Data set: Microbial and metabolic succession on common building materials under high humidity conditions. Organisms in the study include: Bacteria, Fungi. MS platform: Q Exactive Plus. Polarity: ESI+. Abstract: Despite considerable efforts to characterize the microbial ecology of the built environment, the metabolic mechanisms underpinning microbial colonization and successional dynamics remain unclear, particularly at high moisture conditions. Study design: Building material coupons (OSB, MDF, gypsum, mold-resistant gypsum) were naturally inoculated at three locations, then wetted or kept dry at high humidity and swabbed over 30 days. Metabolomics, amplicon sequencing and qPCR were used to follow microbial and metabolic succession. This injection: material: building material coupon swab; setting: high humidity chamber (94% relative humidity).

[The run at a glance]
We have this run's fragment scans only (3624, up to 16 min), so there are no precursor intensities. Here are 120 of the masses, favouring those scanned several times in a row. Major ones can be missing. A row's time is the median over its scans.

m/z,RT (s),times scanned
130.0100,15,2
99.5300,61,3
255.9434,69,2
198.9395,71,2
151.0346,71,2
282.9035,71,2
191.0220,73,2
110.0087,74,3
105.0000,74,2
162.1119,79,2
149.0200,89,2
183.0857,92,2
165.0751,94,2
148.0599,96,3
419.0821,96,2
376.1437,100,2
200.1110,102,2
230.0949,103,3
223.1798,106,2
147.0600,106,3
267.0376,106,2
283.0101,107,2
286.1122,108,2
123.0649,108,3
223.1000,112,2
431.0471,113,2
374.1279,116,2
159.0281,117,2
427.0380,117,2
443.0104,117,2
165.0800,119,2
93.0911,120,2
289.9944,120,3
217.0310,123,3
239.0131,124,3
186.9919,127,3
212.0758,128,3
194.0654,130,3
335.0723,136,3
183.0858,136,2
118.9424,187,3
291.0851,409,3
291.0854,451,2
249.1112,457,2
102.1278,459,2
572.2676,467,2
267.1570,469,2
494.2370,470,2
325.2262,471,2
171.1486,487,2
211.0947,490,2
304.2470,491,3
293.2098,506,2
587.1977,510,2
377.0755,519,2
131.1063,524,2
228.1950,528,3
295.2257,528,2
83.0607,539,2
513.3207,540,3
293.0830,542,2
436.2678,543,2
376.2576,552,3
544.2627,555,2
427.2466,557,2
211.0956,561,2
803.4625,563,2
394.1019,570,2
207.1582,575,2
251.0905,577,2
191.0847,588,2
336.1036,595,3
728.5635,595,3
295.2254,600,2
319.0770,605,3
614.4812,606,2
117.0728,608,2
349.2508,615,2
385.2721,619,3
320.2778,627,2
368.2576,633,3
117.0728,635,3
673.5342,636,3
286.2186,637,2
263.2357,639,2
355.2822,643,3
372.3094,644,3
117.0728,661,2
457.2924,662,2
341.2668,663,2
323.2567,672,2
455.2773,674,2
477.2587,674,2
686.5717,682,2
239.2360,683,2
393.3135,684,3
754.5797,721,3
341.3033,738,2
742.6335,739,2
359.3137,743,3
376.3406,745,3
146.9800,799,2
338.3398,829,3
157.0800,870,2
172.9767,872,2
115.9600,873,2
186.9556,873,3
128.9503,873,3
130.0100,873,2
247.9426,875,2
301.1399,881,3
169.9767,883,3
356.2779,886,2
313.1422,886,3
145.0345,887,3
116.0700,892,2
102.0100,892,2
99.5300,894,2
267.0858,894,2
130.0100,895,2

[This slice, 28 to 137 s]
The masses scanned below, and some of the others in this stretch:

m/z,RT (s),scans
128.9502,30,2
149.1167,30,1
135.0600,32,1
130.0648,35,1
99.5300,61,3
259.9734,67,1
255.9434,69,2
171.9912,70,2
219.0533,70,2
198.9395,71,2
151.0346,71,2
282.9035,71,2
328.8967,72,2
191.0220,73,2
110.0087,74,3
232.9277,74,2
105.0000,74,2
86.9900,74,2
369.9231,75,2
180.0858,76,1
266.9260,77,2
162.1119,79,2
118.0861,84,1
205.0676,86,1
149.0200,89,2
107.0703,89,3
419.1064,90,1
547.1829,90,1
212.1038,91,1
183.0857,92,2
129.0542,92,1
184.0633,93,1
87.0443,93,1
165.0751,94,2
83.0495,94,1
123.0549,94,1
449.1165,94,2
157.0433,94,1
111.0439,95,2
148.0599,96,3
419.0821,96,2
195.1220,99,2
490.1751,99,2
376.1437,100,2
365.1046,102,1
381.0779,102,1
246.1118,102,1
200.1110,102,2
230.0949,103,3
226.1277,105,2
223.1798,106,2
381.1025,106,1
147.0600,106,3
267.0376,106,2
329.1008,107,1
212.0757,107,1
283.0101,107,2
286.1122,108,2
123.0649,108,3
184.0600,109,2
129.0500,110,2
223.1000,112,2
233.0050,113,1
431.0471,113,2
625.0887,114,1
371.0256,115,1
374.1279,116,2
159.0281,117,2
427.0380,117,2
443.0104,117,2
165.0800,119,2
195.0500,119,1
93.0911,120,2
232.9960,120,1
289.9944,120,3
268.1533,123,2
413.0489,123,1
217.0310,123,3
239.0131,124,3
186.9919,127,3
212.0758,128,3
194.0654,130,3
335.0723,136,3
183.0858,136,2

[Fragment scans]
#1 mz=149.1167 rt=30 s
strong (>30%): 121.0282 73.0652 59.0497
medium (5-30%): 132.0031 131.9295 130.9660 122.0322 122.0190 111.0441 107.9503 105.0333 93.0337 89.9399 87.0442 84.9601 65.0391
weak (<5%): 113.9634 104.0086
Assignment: C7H17O3+; most likely C7H16O3 as [M+H]+. No structure assigned.

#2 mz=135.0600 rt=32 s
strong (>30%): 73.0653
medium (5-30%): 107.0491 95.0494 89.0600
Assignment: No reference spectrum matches. Formula: undetermined. Low-mass fragments fit 73.0653 C4H9O+.

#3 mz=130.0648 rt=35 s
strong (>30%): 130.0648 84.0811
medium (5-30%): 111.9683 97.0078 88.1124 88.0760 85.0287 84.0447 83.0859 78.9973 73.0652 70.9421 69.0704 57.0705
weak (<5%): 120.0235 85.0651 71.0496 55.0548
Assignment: Best ion formula, uncertain: C9H8N+. This spectrum alone may not be enough to confirm it.

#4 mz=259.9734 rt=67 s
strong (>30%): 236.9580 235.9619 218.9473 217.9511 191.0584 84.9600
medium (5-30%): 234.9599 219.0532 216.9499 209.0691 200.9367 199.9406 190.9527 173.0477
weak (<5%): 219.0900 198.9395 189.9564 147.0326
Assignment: Likely inorganic or metal-containing ion.

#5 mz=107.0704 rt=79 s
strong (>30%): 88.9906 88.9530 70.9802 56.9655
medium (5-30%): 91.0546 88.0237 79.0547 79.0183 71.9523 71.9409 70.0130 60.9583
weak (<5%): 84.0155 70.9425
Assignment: Best ion formula, uncertain: C4H11O3+. This ion alone may not settle the call. Much of the strong signal is not assigned to this ion.

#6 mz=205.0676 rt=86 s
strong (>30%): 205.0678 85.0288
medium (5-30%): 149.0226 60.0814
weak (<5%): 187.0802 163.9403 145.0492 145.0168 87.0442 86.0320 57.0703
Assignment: [M+Na]+ of C6H14O6: Mannitol, OCC(O)C(O)C(O)C(O)CO, or an isomer much like it.

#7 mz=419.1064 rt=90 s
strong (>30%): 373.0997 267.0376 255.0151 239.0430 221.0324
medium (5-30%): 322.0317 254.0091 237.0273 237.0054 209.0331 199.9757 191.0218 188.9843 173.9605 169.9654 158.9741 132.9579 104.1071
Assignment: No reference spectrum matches. Formula: undetermined. Neutral losses: C6H12O6 to 239.0430. Low-mass fragments fit 104.1071 C5H14NO+.

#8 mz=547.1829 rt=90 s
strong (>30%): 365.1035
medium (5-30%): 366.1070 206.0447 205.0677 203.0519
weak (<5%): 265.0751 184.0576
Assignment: C18H36NaO17+; most likely C18H36O17 as [M+Na]+. No structure assigned. This ion alone may not settle the call.

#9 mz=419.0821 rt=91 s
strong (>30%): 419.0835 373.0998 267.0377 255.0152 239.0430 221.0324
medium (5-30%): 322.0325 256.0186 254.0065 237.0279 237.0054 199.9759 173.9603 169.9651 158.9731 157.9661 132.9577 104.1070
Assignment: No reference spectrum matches. Formula candidates: C18H19N4O4S2+, score 0.11; C12H20N4NaO9S+, score 0.10. Low-mass fragments fit 104.1070 C5H14NO+.

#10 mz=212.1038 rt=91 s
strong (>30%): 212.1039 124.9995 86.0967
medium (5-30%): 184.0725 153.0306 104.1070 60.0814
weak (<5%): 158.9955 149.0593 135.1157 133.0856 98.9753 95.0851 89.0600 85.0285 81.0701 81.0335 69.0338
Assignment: [M]+ of C7H19NO4P, probably 2-[ethoxy(hydroxy)phosphoryl]oxyethyl-trimethylazanium, CCOP(=O)(O)OCC[N+](C)(C)C.
Chance of each structure for C7H19NO4P [M]+:
- 2-[ethoxy(hydroxy)phosphoryl]oxyethyl-trimethylazanium, CCOP(=O)(O)OCC[N+](C)(C)C 77%
- not listed 23%

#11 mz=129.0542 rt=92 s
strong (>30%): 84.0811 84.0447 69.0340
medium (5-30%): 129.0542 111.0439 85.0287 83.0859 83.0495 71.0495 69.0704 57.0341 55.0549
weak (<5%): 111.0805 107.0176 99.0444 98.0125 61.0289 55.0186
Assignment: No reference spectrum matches. Formula: undetermined. Neutral losses: H2O to 111.0439, CH2O2 to 83.0495, C2H4O2 to 69.0340. Low-mass fragments fit 111.0439 C6H7O2+, 85.0287 C4H5O2+, 84.0447 C4H6NO+, 83.0495 C5H7O+, 69.0340 C4H5O+. Possible markers: 84.0447 (glutamate or glutamine fragment).

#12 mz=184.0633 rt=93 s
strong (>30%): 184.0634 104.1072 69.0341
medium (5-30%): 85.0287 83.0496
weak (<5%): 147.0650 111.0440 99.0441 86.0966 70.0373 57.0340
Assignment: Best ion formula, uncertain: C5H14NO4S+. Class: Organic sulfuric acids and derivatives.

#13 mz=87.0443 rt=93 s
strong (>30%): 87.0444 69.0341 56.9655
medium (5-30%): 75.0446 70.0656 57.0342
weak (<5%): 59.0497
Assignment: Fragments: 69.0341 C4H5O+, 59.0497 C3H7O+, 57.0342 C3H5O+. C4H7O2+; most likely C4H6O2 as [M+H]+. No structure assigned.

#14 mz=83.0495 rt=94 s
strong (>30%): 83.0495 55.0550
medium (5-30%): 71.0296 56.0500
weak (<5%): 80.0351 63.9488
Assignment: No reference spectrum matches. Formula: undetermined. Neutral losses: CO to 55.0550.

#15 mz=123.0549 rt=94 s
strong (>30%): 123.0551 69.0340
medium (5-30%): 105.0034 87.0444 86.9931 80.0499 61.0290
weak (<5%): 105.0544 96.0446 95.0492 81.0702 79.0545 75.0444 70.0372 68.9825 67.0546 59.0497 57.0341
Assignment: [M+H]+ of C6H6N2O, probably Nicotinamide, NC(=O)c1cccnc1.
Chance of each structure for C6H6N2O [M+H]+:
- Nicotinamide, NC(=O)c1cccnc1 71%
- Isonicotinamide, NC(=O)c1ccncc1 17%
- not listed 12%

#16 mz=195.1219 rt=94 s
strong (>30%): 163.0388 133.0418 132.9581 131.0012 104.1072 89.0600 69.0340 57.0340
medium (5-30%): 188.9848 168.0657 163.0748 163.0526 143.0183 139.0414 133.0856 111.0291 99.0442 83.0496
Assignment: Assigned ions: 89.0600 C4H9O2+, 69.0340 C4H5O+, 57.0340 C3H5O+. Best ion formula, uncertain: C8H19O5+.

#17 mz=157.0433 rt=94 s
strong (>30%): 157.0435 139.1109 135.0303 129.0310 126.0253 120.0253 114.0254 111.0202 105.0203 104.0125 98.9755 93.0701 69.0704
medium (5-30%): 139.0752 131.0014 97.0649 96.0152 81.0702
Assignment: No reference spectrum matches. Formula: undetermined. Low-mass fragments fit 97.0649 C6H9O+, 93.0701 C7H9+, 81.0702 C6H9+, 69.0704 C5H9+.

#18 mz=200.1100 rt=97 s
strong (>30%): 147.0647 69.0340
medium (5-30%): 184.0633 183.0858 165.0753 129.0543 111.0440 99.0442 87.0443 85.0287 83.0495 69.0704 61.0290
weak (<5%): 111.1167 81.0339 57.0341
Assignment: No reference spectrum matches. Formula: undetermined. Low-mass fragments fit 83.0495 C5H7O+, 69.0704 C5H9+, 69.0340 C4H5O+.

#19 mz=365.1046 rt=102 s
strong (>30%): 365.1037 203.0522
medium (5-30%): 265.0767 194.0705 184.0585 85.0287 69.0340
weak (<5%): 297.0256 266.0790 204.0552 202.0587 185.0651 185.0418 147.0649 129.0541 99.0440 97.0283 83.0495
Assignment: [M+Na]+ of C12H22O11; probably Trehalose, OCC1OC(OC2OC(CO)C(O)C(O)C2O)C(O)C(O)C1O or a near isomer.
Chance of each structure for C12H22O11 [M+Na]+:
- Trehalose, OCC1OC(OC2OC(CO)C(O)C(O)C2O)C(O)C(O)C1O 11%
- OCC1OC(OC2(CO)OCC(O)C(O)C2O)C(O)C(O)C1O 4%
- not listed 85%

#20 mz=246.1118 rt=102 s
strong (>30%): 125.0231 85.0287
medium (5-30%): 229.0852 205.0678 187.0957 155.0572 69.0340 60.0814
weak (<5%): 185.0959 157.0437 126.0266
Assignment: Best ion formula, uncertain: C14H16NO3+.

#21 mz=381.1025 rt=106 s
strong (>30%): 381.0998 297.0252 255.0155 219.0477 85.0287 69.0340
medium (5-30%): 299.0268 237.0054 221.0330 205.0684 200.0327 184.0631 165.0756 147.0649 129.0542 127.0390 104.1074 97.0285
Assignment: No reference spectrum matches. Formula candidates: C15H17N4O8+, score 0.51. The first would be C15H16N4O8 as [M+H]+. Low-mass fragments fit 127.0390 C6H7O3+, 104.1074 C5H14NO+, 97.0285 C5H5O2+, 85.0287 C4H5O2+, 69.0340 C4H5O+.

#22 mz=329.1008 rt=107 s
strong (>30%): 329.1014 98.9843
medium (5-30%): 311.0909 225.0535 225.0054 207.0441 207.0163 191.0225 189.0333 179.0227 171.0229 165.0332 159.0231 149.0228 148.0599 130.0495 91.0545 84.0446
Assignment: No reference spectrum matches. Formula: undetermined. Neutral losses: H2O to 311.0909. Low-mass fragments fit 130.0495 C5H8NO3+, 91.0545 C7H7+, 84.0446 C4H6NO+. Possible markers: 91.0545 (benzyl or tropylium).

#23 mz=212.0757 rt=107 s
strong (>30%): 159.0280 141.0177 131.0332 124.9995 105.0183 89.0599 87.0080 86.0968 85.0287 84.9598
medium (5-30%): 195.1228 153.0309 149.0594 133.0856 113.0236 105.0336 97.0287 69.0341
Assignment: The ion is C6H14NO7+.

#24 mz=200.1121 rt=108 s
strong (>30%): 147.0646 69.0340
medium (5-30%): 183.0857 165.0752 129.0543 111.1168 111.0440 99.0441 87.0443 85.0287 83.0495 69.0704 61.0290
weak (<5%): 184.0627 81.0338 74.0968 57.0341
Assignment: Fragments: 165.0752 C6H13O5+, 147.0646 C6H11O4+, 129.0543 C6H9O3+, 111.0440 C6H7O2+, 83.0495 C5H7O+, 69.0340 C4H5O+. [M+NH4]+ of C6H14O6. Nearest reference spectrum Mannitol, OCC(O)C(O)C(O)C(O)CO; the fit is partial, so an isomer is as likely.

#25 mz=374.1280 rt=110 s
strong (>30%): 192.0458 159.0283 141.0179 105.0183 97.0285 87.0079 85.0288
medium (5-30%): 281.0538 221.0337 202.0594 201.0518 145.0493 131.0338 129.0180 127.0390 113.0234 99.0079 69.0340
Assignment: Assigned product ions: 159.0283 C6H7O5+, 105.0183 C3H5O4+, 85.0288 C4H5O2+. C12H24NO12+; most likely C12H20O12 as [M+NH4]+. No structure assigned. Class: Organooxygen compounds.

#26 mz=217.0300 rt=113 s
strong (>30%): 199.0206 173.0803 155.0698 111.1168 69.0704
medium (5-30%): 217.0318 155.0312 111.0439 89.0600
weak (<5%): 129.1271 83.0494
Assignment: C6H10NaO7+; most likely C6H10O7 as [M+Na]+. No structure assigned.
Chance of each structure for C6H10O7 [M+Na]+:
- 2,3,4,5-tetrahydroxy-6-oxohexanoic acid, O=CC(O)C(O)C(O)C(O)C(=O)O 27%
- Glucuronic acid, O=C(O)C1OC(O)C(O)C(O)C1O 9%
- 2,3,4-trihydroxy-5-(hydroxymethyl)oxolane-2-carboxylic acid, O=C(O)C1(O)OC(CO)C(O)C1O 6%
- beta-fructuronic acid, O=C(O)C1OC(O)(CO)C(O)C1O 4%
- not listed 54%

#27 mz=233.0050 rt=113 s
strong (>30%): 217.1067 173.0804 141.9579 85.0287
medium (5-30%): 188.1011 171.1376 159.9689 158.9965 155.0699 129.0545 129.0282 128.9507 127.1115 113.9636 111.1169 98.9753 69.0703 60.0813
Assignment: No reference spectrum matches. Formula: undetermined.

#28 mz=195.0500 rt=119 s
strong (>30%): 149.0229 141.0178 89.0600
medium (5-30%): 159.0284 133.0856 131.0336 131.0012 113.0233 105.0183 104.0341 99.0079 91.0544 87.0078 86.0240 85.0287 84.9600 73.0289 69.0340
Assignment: Fragment formulas: 141.0178 C6H5O4+, 105.0183 C3H5O4+, 99.0079 C4H3O3+, 89.0600 C4H9O2+, 87.0078 C3H3O3+, 85.0287 C4H5O2+. Best ion formula, uncertain: C6H11O7+.

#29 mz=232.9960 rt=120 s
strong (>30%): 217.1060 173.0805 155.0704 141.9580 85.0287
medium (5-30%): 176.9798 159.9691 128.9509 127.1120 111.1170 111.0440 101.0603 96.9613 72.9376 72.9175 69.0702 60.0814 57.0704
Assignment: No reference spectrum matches. Formula: undetermined. Low-mass fragments fit 85.0287 C4H5O2+. Possible markers: 85.0287 (the acylcarnitine marker).

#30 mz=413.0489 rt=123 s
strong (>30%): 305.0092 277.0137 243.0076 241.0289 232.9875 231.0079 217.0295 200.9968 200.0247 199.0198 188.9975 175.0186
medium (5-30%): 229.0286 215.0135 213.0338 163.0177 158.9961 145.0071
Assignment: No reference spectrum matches. Formula: undetermined. Neutral losses: C6H12O6 to 232.9875.

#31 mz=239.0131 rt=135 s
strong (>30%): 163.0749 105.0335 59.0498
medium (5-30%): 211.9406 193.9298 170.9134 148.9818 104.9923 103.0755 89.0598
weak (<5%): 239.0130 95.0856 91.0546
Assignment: This mass peaks at the same time as that of scan 26, and the two masses fit one molecule, C6H10O7, as [M+Na]+ there and [M+2Na-H]+ here. Going by this scan only: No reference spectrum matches. Formula: undetermined.

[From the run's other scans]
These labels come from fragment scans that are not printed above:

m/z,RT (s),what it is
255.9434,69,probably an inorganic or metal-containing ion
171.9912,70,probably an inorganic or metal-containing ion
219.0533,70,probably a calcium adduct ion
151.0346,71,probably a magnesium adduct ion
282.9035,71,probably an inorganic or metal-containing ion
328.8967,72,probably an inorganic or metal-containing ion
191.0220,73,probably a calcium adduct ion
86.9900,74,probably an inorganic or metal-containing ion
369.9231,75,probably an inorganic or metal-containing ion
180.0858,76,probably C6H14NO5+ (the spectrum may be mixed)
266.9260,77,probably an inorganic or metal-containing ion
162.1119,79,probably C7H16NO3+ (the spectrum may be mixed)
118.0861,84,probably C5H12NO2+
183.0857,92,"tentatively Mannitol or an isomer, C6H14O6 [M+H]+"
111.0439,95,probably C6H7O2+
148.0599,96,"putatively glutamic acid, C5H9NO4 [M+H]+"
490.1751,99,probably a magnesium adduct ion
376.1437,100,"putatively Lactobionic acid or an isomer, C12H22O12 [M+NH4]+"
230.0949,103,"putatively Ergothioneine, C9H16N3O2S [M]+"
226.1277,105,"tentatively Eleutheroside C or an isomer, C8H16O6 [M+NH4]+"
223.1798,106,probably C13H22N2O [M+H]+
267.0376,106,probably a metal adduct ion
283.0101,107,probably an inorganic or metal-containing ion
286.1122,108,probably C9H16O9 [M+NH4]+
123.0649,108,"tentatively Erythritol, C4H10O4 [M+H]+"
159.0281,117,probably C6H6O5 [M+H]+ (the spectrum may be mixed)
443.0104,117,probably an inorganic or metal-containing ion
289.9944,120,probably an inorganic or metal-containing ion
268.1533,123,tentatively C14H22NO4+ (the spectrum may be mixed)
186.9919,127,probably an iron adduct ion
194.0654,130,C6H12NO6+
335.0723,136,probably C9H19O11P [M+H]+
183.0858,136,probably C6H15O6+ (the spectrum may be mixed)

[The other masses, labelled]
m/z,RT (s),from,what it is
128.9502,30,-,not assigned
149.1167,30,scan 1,probably C7H16O3 [M+H]+
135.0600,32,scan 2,not assigned
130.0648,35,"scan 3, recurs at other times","tentatively C9H8N+ (perhaps background, or a peak's tail)"
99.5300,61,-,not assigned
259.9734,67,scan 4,probably an inorganic or metal-containing ion
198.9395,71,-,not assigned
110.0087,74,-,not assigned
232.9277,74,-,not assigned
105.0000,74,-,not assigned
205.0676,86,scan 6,"Mannitol or an isomer, C6H14O6 [M+Na]+"
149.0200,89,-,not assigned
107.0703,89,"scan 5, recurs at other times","tentatively C4H11O3+ (the spectrum may be mixed) (perhaps background, or a peak's tail)"
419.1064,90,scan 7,not assigned
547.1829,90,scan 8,probably C18H36O17 [M+Na]+
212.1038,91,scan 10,"likely 2-[ethoxy(hydroxy)phosphoryl]oxyethyl-trimethylazanium, C7H19NO4P [M]+"
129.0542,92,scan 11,not assigned
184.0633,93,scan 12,tentatively C5H14NO4S+
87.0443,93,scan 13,probably C4H6O2 [M+H]+
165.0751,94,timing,probably [M+H-H2O]+ of the molecule that gives 183.0857 (tentatively Mannitol or an isomer)
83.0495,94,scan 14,not assigned
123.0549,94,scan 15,"likely Nicotinamide, C6H6N2O [M+H]+"
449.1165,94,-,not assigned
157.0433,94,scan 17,not assigned
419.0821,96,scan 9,not assigned
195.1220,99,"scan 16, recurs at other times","tentatively C8H19O5+ (perhaps background, or a peak's tail)"
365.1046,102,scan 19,"likely Trehalose or an isomer, C12H22O11 [M+Na]+"
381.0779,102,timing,probably [M+K]+ of the molecule that gives 365.1046 (likely Trehalose or an isomer)
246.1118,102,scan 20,tentatively C14H16NO3+
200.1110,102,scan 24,"tentatively Mannitol or an isomer, C6H14O6 [M+NH4]+"
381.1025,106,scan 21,not assigned
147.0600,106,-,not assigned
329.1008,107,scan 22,not assigned
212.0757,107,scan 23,C6H14NO7+
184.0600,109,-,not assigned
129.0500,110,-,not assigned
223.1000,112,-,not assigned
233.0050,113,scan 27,not assigned
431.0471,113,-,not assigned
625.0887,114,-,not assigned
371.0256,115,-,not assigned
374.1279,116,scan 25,probably C12H20O12 [M+NH4]+
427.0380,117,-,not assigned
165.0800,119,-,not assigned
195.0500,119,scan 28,tentatively C6H11O7+
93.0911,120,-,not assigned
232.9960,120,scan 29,not assigned
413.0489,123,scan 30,not assigned
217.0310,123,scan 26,probably C6H10O7 [M+Na]+
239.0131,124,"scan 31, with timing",probably [M+2Na-H]+ of the molecule that gives 217.0310 (C6H10O7)
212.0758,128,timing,probably [M+NH4]+ of the molecule that gives 217.0310 (C6H10O7)

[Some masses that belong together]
- At 92 s, 2 masses probably come from one molecule, tentatively Mannitol or an isomer (C6H14O6): 183.0857 [M+H]+ and 165.0751 [M+H-H2O]+.
- At 102 s, 2 masses probably come from one molecule, likely Trehalose or an isomer (C12H22O11): 365.1046 [M+Na]+ and 381.0779 [M+K]+.
- At 123 s, 3 masses probably come from one molecule, C6H10O7: 217.0310 [M+Na]+, 212.0758 [M+NH4]+ and 239.0131 [M+2Na-H]+.